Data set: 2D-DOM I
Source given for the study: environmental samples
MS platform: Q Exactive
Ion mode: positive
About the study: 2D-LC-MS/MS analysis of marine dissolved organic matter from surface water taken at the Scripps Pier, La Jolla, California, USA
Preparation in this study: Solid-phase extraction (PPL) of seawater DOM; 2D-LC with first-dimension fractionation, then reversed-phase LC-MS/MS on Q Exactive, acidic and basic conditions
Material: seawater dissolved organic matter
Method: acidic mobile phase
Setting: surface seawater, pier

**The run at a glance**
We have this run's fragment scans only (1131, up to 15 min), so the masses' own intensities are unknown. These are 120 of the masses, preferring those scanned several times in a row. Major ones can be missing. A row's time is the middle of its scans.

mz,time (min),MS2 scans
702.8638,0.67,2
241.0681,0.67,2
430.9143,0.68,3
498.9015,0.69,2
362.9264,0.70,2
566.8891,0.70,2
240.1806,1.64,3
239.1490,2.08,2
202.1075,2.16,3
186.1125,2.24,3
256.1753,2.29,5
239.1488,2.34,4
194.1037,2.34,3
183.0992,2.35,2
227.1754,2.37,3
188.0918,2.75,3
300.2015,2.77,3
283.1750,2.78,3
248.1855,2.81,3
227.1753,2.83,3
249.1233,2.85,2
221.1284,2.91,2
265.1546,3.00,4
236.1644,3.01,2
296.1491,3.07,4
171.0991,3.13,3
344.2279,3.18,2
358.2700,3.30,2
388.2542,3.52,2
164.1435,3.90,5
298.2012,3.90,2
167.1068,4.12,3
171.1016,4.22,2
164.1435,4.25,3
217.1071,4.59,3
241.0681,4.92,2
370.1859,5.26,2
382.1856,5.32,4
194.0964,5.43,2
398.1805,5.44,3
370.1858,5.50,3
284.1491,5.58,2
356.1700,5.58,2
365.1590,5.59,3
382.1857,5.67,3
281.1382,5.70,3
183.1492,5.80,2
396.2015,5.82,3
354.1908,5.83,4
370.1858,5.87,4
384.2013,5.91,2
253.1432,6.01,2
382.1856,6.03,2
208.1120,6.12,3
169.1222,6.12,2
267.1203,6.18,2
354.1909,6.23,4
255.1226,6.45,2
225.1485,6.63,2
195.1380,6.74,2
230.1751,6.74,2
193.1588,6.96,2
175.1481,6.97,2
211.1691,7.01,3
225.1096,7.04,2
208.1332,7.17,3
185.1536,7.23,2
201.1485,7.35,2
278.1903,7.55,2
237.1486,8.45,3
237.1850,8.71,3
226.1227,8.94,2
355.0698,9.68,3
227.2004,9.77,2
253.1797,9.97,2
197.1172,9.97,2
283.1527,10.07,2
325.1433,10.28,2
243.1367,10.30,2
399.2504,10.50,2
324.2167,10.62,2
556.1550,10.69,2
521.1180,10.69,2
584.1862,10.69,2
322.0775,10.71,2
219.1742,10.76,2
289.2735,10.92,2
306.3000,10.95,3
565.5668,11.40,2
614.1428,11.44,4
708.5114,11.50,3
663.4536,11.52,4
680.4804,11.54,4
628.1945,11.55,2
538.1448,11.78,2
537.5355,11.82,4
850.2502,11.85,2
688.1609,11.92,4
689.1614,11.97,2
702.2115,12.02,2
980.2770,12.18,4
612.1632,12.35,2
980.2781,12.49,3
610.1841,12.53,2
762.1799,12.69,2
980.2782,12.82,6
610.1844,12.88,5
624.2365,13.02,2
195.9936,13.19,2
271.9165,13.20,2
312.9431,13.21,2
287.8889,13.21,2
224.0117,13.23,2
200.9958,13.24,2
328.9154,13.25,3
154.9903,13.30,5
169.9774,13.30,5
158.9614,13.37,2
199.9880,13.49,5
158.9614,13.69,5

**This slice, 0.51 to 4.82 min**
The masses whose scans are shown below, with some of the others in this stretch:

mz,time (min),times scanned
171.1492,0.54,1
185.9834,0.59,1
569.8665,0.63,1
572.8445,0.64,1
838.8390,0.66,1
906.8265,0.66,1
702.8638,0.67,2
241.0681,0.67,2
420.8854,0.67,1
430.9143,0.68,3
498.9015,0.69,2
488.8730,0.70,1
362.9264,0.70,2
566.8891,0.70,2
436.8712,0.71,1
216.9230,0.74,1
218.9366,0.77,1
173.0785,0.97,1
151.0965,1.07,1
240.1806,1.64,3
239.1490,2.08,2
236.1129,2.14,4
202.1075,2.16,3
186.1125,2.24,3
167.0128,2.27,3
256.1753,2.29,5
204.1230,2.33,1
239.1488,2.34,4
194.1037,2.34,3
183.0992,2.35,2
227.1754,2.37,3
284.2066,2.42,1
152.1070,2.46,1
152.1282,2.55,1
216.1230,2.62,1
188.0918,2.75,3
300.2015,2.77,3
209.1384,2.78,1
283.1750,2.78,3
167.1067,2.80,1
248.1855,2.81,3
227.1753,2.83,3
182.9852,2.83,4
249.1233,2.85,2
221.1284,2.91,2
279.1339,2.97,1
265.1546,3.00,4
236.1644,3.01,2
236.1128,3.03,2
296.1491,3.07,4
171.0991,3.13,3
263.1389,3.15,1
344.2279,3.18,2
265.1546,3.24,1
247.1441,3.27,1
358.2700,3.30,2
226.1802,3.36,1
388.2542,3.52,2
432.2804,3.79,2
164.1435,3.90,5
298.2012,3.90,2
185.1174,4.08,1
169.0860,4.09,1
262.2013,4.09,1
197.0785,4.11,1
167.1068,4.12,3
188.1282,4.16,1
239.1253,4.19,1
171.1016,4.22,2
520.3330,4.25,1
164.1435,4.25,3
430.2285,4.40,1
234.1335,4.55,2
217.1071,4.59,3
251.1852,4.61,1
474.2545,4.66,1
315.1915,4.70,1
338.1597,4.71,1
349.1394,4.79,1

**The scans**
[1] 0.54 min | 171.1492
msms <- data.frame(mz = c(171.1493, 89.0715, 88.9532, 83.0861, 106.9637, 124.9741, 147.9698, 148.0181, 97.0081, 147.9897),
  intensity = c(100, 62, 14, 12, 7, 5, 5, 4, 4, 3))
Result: Ion C9H19N2O+, likely [M+H]+ of C9H18N2O; structure open.
Peak assignments: 83.0861: C6H11+ (loss of C3H8N2O); 89.0715: C3H9N2O+ (loss of C6H10); 171.1493: C9H19N2O+ (precursor)

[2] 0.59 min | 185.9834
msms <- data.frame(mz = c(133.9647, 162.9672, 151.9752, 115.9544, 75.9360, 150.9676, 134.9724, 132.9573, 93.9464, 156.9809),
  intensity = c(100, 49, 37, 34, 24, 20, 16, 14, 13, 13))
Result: Reads as inorganic or metal-containing ion.

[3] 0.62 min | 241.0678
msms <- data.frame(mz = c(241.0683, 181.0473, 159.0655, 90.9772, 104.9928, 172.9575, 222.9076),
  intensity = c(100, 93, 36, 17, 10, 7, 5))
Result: Tentatively triacetin, CC(=O)OCC(COC(C)=O)OC(C)=O or a related isomer (C9H14O6, [M+Na]+). This scan alone may not settle the call.
Peak assignments: 159.0655: C7H11O4+ (loss of C2H3NaO2); 181.0473: C7H10NaO4+ (loss of C2H4O2); 241.0683: C9H14NaO6+ (precursor)
Possible structures for C9H14O6 [M+Na]+ (probability): triacetin, CC(=O)OCC(COC(C)=O)OC(C)=O, p=44%; dimethyl 3-acetyloxypentanedioate, COC(=O)CC(CC(=O)OC)OC(C)=O, p=5%; 4,5-diacetyloxypentanoic acid, CC(=O)OCC(CCC(=O)O)OC(C)=O, p=3%; not listed, p=48%

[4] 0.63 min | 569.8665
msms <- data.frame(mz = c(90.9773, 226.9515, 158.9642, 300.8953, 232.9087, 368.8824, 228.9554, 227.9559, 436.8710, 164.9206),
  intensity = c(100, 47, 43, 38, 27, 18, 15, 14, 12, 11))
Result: Reads as inorganic or metal-containing ion.

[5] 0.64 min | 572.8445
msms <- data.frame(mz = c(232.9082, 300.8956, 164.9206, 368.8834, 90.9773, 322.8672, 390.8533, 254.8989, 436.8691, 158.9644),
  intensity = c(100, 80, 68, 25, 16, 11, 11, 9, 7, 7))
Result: Reads as inorganic or metal-containing ion.

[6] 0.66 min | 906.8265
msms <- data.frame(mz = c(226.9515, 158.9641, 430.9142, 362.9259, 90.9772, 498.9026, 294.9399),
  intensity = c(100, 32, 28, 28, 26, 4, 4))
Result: Reads as salt cluster ion.

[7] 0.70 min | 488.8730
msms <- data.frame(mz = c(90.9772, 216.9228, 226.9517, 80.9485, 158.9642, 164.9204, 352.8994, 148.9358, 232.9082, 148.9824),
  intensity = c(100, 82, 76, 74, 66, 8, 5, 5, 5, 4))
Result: Reads as inorganic or metal-containing ion.

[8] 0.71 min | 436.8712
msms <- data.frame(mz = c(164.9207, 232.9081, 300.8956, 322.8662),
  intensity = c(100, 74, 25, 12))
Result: Reads as inorganic or metal-containing ion.

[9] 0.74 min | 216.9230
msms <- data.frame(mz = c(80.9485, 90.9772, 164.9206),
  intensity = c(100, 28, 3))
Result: Reads as inorganic or metal-containing ion.

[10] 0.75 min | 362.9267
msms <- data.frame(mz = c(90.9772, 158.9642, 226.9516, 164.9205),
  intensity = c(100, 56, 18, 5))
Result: Reads as salt cluster ion.

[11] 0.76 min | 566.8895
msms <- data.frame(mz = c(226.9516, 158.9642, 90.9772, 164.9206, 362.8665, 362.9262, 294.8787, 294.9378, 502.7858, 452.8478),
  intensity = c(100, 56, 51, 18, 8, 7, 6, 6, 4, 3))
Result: Reads as salt cluster ion.

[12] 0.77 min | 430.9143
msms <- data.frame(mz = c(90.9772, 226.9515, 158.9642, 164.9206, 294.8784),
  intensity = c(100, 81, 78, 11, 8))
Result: Reads as salt cluster ion.

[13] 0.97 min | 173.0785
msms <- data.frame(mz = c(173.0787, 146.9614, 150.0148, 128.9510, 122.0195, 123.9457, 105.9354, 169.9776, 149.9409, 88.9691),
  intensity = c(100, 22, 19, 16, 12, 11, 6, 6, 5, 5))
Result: No annotation.

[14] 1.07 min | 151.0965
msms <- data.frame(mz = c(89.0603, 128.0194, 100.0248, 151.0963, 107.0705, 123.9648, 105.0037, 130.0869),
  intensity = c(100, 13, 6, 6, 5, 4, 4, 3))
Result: [M+H]+ of C6H14O4, probably Triethylene glycol, OCCOCCOCCO. Class: Organooxygen compounds.
Peak assignments: 89.0603: C4H9O2+ (piece *CCOCCO); 107.0705: C4H11O3+ (loss of C2H4O); 151.0963: C6H15O4+ (precursor)
Possible structures for C6H14O4 [M+H]+ (probability): Triethylene glycol, OCCOCCOCCO, p=79%; not listed, p=21%

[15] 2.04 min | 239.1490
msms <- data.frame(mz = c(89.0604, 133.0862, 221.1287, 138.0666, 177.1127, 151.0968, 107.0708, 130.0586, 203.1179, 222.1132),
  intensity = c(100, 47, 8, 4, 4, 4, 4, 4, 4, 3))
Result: [M+H]+ of C10H22O6, probably pentaethylene glycol, OCCOCCOCCOCCOCCO. Class: Organooxygen compounds.
Peak assignments: 89.0604: C4H9O2+ (piece *CCOCCO); 107.0708: C4H11O3+ (piece *OCCOCCO); 133.0862: C6H13O3+ (piece *CCOCCOCCO); 151.0968: C6H15O4+ (piece *OCCOCCOCCO); 177.1127: C8H17O4+ (piece *CCOCCOCCOCCO)
Possible structures for C10H22O6 [M+H]+ (probability): pentaethylene glycol, OCCOCCOCCOCCOCCO, p=82%; not listed, p=18%

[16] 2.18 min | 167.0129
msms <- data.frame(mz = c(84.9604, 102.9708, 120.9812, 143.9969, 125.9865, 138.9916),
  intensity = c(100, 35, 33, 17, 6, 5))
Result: Reads as inorganic or metal-containing ion.

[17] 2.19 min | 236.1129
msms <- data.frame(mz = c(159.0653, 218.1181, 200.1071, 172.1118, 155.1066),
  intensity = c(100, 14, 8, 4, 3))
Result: [M+NH4]+ of C9H14O6, probably triacetin, CC(=O)OCC(COC(C)=O)OC(C)=O.
Peak assignments: 159.0653: C7H11O4+ (loss of C2H7NO2)
Possible structures for C9H14O6 [M+NH4]+ (probability): triacetin, CC(=O)OCC(COC(C)=O)OC(C)=O, p=80%; 1,1-diacetyloxypropan-2-yl acetate, CC(=O)OC(C)C(OC(C)=O)OC(C)=O, p=4%; not listed, p=16%

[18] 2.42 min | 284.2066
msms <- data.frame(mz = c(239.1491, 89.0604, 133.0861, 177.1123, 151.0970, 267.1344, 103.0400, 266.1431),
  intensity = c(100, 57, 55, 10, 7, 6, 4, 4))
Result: Tentatively 3,6,9,12,15-Pentaoxaheptadecan-1-ol, CCOCCOCCOCCOCCOCCO (C12H26O6, [M+NH4]+). Class: Organooxygen compounds.
Peak assignments: 89.0604: C4H9O2+; 133.0861: C6H13O3+; 151.0970: C6H15O4+; 239.1491: C10H23O6+ (loss of C2H7N)
Possible structures for C12H26O6 [M+NH4]+ (probability): 3,6,9,12,15-Pentaoxaheptadecan-1-ol, CCOCCOCCOCCOCCOCCO, p=54%; not listed, p=46%

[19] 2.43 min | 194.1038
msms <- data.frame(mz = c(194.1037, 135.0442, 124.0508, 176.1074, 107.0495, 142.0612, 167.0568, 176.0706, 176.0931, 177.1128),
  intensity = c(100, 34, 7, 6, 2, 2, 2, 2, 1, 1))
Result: Tentative composition C8H12N5O+. This scan alone may not settle the call.

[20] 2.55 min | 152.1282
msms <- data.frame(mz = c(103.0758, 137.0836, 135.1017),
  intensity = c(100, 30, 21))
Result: [M+NH4]+ of C6H14O3, probably Diglyme, COCCOCCOC. Class: Organooxygen compounds.
Peak assignments: 103.0758: C5H11O2+; 135.1017: C6H15O3+ (loss of NH3)
Possible structures for C6H14O3 [M+NH4]+ (probability): Diglyme, COCCOCCOC, p=79%; not listed, p=21%

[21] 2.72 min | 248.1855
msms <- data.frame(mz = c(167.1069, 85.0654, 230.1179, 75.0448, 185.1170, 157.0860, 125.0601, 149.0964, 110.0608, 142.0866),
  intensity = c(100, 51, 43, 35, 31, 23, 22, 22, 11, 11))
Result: Ion C12H26NO4+, likely [M+NH4]+ of C12H22O4; structure open.
Peak assignments: 75.0448: C3H7O2+; 85.0654: C5H9O+; 125.0601: C7H9O2+; 149.0964: C10H13O+; 167.1069: C10H15O2+; 185.1170: C10H17O3+

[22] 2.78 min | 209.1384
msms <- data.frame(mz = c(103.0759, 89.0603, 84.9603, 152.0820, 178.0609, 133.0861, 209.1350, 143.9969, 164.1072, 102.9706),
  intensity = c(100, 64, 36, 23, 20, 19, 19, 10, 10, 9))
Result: [M+H]+ of C9H20O5, probably COCCOCCOCCOCCO. Class: Organooxygen compounds.
Peak assignments: 89.0603: C4H9O2+; 103.0759: C5H11O2+ (piece *CCOCCOC); 133.0861: C6H13O3+ (loss of C3H8O2)
Possible structures for C9H20O5 [M+H]+ (probability): COCCOCCOCCOCCO, p=70%; not listed, p=30%

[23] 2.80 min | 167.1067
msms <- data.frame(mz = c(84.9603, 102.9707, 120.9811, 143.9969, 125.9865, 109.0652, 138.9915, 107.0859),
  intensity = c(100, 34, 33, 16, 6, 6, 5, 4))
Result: Tentative composition C10H15O2+. Some main peaks are unassigned, so the spectrum may be mixed.

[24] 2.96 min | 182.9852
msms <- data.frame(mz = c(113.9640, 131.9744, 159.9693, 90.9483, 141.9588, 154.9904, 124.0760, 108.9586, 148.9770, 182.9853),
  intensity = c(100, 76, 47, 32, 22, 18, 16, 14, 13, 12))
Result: Probably not a sample metabolite as such: iron adduct ion, FeC5H7N2O2+. This scan alone may not settle the call.

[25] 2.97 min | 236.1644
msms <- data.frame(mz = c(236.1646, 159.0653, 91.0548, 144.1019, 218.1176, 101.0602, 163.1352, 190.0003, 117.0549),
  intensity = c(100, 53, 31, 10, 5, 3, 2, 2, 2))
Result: Composition C14H22NO2+; not identified further. This scan alone may not settle the call.

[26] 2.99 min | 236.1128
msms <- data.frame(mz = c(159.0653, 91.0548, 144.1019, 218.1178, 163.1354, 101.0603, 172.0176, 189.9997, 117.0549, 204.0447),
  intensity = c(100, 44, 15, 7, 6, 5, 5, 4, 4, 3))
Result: [M+NH4]+ of C9H14O6, probably triacetin, CC(=O)OCC(COC(C)=O)OC(C)=O.
Peak assignments: 91.0548: C7H7+; 101.0603: C5H9O2+; 159.0653: C7H11O4+ (loss of C2H7NO2)
Possible structures for C9H14O6 [M+NH4]+ (probability): triacetin, CC(=O)OCC(COC(C)=O)OC(C)=O, p=86%; 1,1-diacetyloxypropan-2-yl acetate, CC(=O)OC(C)C(OC(C)=O)OC(C)=O, p=4%; not listed, p=10%

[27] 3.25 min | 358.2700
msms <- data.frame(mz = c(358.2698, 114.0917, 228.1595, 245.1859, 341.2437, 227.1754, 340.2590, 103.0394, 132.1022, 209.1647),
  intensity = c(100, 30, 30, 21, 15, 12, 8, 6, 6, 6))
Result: Tentatively 6-[6-(6-aminohexanoylamino)hexanoylamino]hexanoic acid, NCCCCCC(=O)NCCCCCC(=O)NCCCCCC(=O)O (C18H35N3O4, [M+H]+).
Peak assignments: 103.0394: C4H7O3+; 114.0917: C6H12NO+; 132.1022: C6H14NO2+; 209.1647: C12H21N2O+; 227.1754: C12H23N2O2+; 228.1595: C12H22NO3+; 245.1859: C12H25N2O3+; 341.2437: C18H33N2O4+ (loss of NH3); 358.2698: C18H36N3O4+ (precursor)
Possible structures for C18H35N3O4 [M+H]+ (probability): 6-[6-(6-aminohexanoylamino)hexanoylamino]hexanoic acid, NCCCCCC(=O)NCCCCCC(=O)NCCCCCC(=O)O, p=70%; not listed, p=30%

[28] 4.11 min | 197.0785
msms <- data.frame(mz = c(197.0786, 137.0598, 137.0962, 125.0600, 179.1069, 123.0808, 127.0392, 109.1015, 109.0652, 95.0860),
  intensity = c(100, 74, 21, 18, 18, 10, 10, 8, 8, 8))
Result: Tentative composition C8H14NaO4+. This spectrum alone may not be enough to confirm it.
Peak assignments: 95.0860: C7H11+; 109.0652: C7H9O+; 123.0808: C8H11O+; 125.0600: C7H9O2+; 127.0392: C6H7O3+; 137.0598: C8H9O2+; 197.0786: C8H14NaO4+ (precursor)
Possible structures for C8H14O4 [M+Na]+ (probability): Suberic acid, O=C(O)CCCCCCC(=O)O, p=11%; not listed, p=89%

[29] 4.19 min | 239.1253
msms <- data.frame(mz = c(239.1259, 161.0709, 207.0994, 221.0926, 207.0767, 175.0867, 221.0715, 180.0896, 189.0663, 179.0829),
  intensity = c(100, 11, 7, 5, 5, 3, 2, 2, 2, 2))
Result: Tentative composition C11H20NaO4+. This scan alone may not settle the call.

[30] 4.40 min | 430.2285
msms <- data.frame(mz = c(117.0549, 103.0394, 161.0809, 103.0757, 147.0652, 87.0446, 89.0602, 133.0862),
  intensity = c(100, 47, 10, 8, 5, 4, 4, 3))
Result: [M+NH4]+ of C17H32O11, probably COC(=O)COCCOCCOCCOCCOCCOCCOCC(=O)O. Class: Carboxylic acids and derivatives.
Peak assignments: 103.0394: C4H7O3+; 103.0757: C5H11O2+; 117.0549: C5H9O3+ (piece *CCOCC(=O)OC); 147.0652: C6H11O4+; 161.0809: C7H13O4+ (piece *CCOCCOCC(=O)OC)
Possible structures for C17H32O11 [M+NH4]+ (probability): COC(=O)COCCOCCOCCOCCOCCOCCOCC(=O)O, p=74%; not listed, p=26%

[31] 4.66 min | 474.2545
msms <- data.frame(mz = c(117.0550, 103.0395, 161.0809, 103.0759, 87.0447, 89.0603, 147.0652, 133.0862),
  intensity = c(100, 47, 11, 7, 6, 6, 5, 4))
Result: [M+NH4]+ of C19H36O12, probably COC(=O)COCCOCCOCCOCCOCCOCCOCCOCC(=O)O. Class: Carboxylic acids and derivatives.
Peak assignments: 87.0447: C4H7O2+; 89.0603: C4H9O2+; 103.0395: C4H7O3+; 103.0759: C5H11O2+; 117.0550: C5H9O3+ (piece *CCOCC(=O)OC); 133.0862: C6H13O3+; 147.0652: C6H11O4+; 161.0809: C7H13O4+ (piece *CCOCCOCC(=O)OC)
Possible structures for C19H36O12 [M+NH4]+ (probability): COC(=O)COCCOCCOCCOCCOCCOCCOCCOCC(=O)O, p=72%; not listed, p=28%

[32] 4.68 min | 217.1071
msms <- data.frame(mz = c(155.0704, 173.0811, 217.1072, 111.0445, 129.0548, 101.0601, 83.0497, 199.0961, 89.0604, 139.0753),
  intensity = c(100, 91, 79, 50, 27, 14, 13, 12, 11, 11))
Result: Tentatively Lactone G (AA-DEG), O=C1CCCCC(=O)OCCOCCO1 (C10H16O5, [M+H]+).
Peak assignments: 83.0497: C5H7O+; 89.0604: C4H9O2+; 101.0601: C5H9O2+; 111.0445: C6H7O2+; 129.0548: C6H9O3+ (loss of C4H8O2); 139.0753: C8H11O2+ (loss of C2H6O3); 155.0704: C8H11O3+ (loss of C2H6O2); 173.0811: C8H13O4+ (loss of C2H4O); 199.0961: C10H15O4+ (loss of H2O); 217.1072: C10H17O5+ (precursor)
Possible structures for C10H16O5 [M+H]+ (probability): Lactone G (AA-DEG), O=C1CCCCC(=O)OCCOCCO1, p=62%; not listed, p=38%

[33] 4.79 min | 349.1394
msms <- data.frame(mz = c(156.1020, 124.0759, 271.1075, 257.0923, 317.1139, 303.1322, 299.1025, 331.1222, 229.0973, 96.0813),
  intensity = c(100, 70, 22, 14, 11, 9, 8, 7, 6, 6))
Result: Tentative composition C17H21N2O6+. This spectrum alone may not be enough to confirm it.
Peak assignments: 96.0813: C6H10N+; 124.0759: C7H10NO+; 156.1020: C8H14NO2+; 229.0973: C13H13N2O2+; 257.0923: C14H13N2O3+ (loss of C3H8O3); 271.1075: C15H15N2O3+ (loss of C2H6O3); 299.1025: C16H15N2O4+; 317.1139: C16H17N2O5+ (loss of CH4O)

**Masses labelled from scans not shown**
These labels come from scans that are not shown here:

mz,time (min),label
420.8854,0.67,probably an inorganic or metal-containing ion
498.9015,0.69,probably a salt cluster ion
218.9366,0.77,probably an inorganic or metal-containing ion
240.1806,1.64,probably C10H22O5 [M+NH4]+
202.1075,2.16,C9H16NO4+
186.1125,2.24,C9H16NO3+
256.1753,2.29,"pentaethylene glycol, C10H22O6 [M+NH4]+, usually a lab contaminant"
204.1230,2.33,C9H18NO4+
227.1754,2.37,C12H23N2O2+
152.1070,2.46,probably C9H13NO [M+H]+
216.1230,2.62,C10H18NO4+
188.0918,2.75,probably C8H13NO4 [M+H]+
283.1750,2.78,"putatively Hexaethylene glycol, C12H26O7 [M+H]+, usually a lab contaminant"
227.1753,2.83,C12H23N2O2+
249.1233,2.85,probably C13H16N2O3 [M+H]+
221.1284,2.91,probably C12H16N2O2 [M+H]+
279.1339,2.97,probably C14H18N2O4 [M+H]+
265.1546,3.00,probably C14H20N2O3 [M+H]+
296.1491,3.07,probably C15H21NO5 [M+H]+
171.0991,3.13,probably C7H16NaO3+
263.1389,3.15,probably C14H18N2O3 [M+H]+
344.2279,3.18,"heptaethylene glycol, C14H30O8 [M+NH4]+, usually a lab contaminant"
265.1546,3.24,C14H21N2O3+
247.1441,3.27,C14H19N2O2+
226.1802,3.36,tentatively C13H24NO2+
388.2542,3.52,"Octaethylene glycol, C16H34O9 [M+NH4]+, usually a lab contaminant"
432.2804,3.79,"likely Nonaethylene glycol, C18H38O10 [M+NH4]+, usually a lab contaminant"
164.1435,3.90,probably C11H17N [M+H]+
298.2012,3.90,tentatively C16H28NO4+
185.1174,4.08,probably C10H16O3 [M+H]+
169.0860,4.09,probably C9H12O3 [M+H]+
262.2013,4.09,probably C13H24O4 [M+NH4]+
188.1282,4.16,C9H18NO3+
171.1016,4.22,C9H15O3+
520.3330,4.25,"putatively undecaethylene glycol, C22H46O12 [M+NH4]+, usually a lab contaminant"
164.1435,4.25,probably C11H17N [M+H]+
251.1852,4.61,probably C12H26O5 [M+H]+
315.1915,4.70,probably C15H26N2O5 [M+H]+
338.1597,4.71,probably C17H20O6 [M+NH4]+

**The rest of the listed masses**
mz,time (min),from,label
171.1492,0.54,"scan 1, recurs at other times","probably C9H18N2O [M+H]+ (perhaps background, or a peak's tail)"
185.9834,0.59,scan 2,probably an inorganic or metal-containing ion
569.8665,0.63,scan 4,probably an inorganic or metal-containing ion
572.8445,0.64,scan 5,probably an inorganic or metal-containing ion
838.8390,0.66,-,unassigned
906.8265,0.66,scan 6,probably a salt cluster ion
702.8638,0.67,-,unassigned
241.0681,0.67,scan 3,"tentatively triacetin or an isomer, C9H14O6 [M+Na]+"
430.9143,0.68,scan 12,probably a salt cluster ion
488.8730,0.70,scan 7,probably an inorganic or metal-containing ion
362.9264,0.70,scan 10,probably a salt cluster ion
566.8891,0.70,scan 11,probably a salt cluster ion
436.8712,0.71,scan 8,probably an inorganic or metal-containing ion
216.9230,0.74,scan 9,probably an inorganic or metal-containing ion
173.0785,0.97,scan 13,unassigned
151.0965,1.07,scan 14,"likely Triethylene glycol, C6H14O4 [M+H]+, usually a lab contaminant"
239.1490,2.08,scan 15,"likely pentaethylene glycol, C10H22O6 [M+H]+, usually a lab contaminant"
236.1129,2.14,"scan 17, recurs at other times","likely triacetin, C9H14O6 [M+NH4]+ (perhaps background, or a peak's tail)"
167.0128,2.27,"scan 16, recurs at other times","probably an inorganic or metal-containing ion (perhaps background, or a peak's tail)"
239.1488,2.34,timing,"probably [M+H]+ of the molecule that gives 256.1753 (pentaethylene glycol), usually a lab contaminant"
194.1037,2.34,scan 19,tentatively C8H12N5O+
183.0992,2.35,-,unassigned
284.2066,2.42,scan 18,"tentatively 3,6,9,12,15-Pentaoxaheptadecan-1-ol, C12H26O6 [M+NH4]+, usually a lab contaminant"
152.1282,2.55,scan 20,"likely Diglyme, C6H14O3 [M+NH4]+, usually a lab contaminant"
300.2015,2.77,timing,"probably [M+NH4]+ of the molecule that gives 283.1750 (putatively Hexaethylene glycol), usually a lab contaminant"
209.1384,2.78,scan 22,"likely COCCOCCOCCOCCO, C9H20O5 [M+H]+, usually a lab contaminant"
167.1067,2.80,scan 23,tentatively C10H15O2+ (the spectrum may be mixed)
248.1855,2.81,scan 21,probably C12H22O4 [M+NH4]+
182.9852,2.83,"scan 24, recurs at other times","probably an iron adduct ion (perhaps background, or a peak's tail)"
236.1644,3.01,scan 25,probably C14H22NO2+
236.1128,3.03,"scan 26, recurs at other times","likely triacetin, C9H14O6 [M+NH4]+ (perhaps background, or a peak's tail)"
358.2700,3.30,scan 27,"tentatively 6-[6-(6-aminohexanoylamino)hexanoylamino]hexanoic acid, C18H35N3O4 [M+H]+, usually a lab contaminant"
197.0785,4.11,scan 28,tentatively C8H14NaO4+
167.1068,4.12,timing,probably [M+H-H2O]+ of the molecule that gives 185.1174 (C10H16O3)
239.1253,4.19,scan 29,tentatively C11H20NaO4+
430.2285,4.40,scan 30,"likely COC(=O)COCCOCCOCCOCCOCCOCCOCC(=O)O, C17H32O11 [M+NH4]+, usually a lab contaminant"
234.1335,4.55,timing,"probably [M+NH4]+ of the molecule that gives 217.1071 (tentatively Lactone G (AA-DEG)), usually a lab contaminant"
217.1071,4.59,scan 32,"tentatively Lactone G (AA-DEG), C10H16O5 [M+H]+, usually a lab contaminant"
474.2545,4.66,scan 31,"likely COC(=O)COCCOCCOCCOCCOCCOCCOCCOCC(=O)O, C19H36O12 [M+NH4]+, usually a lab contaminant"
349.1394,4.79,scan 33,tentatively C17H21N2O6+

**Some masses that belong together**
- At 2.29 min, 2 masses probably come from one molecule, pentaethylene glycol (C10H22O6), usually a lab contaminant: 256.1753 [M+NH4]+ and 239.1488 [M+H]+.
- At 2.78 min, 2 masses probably come from one molecule, putatively Hexaethylene glycol (C12H26O7), usually a lab contaminant: 283.1750 [M+H]+ and 300.2015 [M+NH4]+.
- At 4.08 min, 2 masses probably come from one molecule, C10H16O3: 185.1174 [M+H]+ and 167.1068 [M+H-H2O]+.
- At 4.59 min, 2 masses probably come from one molecule, tentatively Lactone G (AA-DEG) (C10H16O5), usually a lab contaminant: 217.1071 [M+H]+ and 234.1335 [M+NH4]+.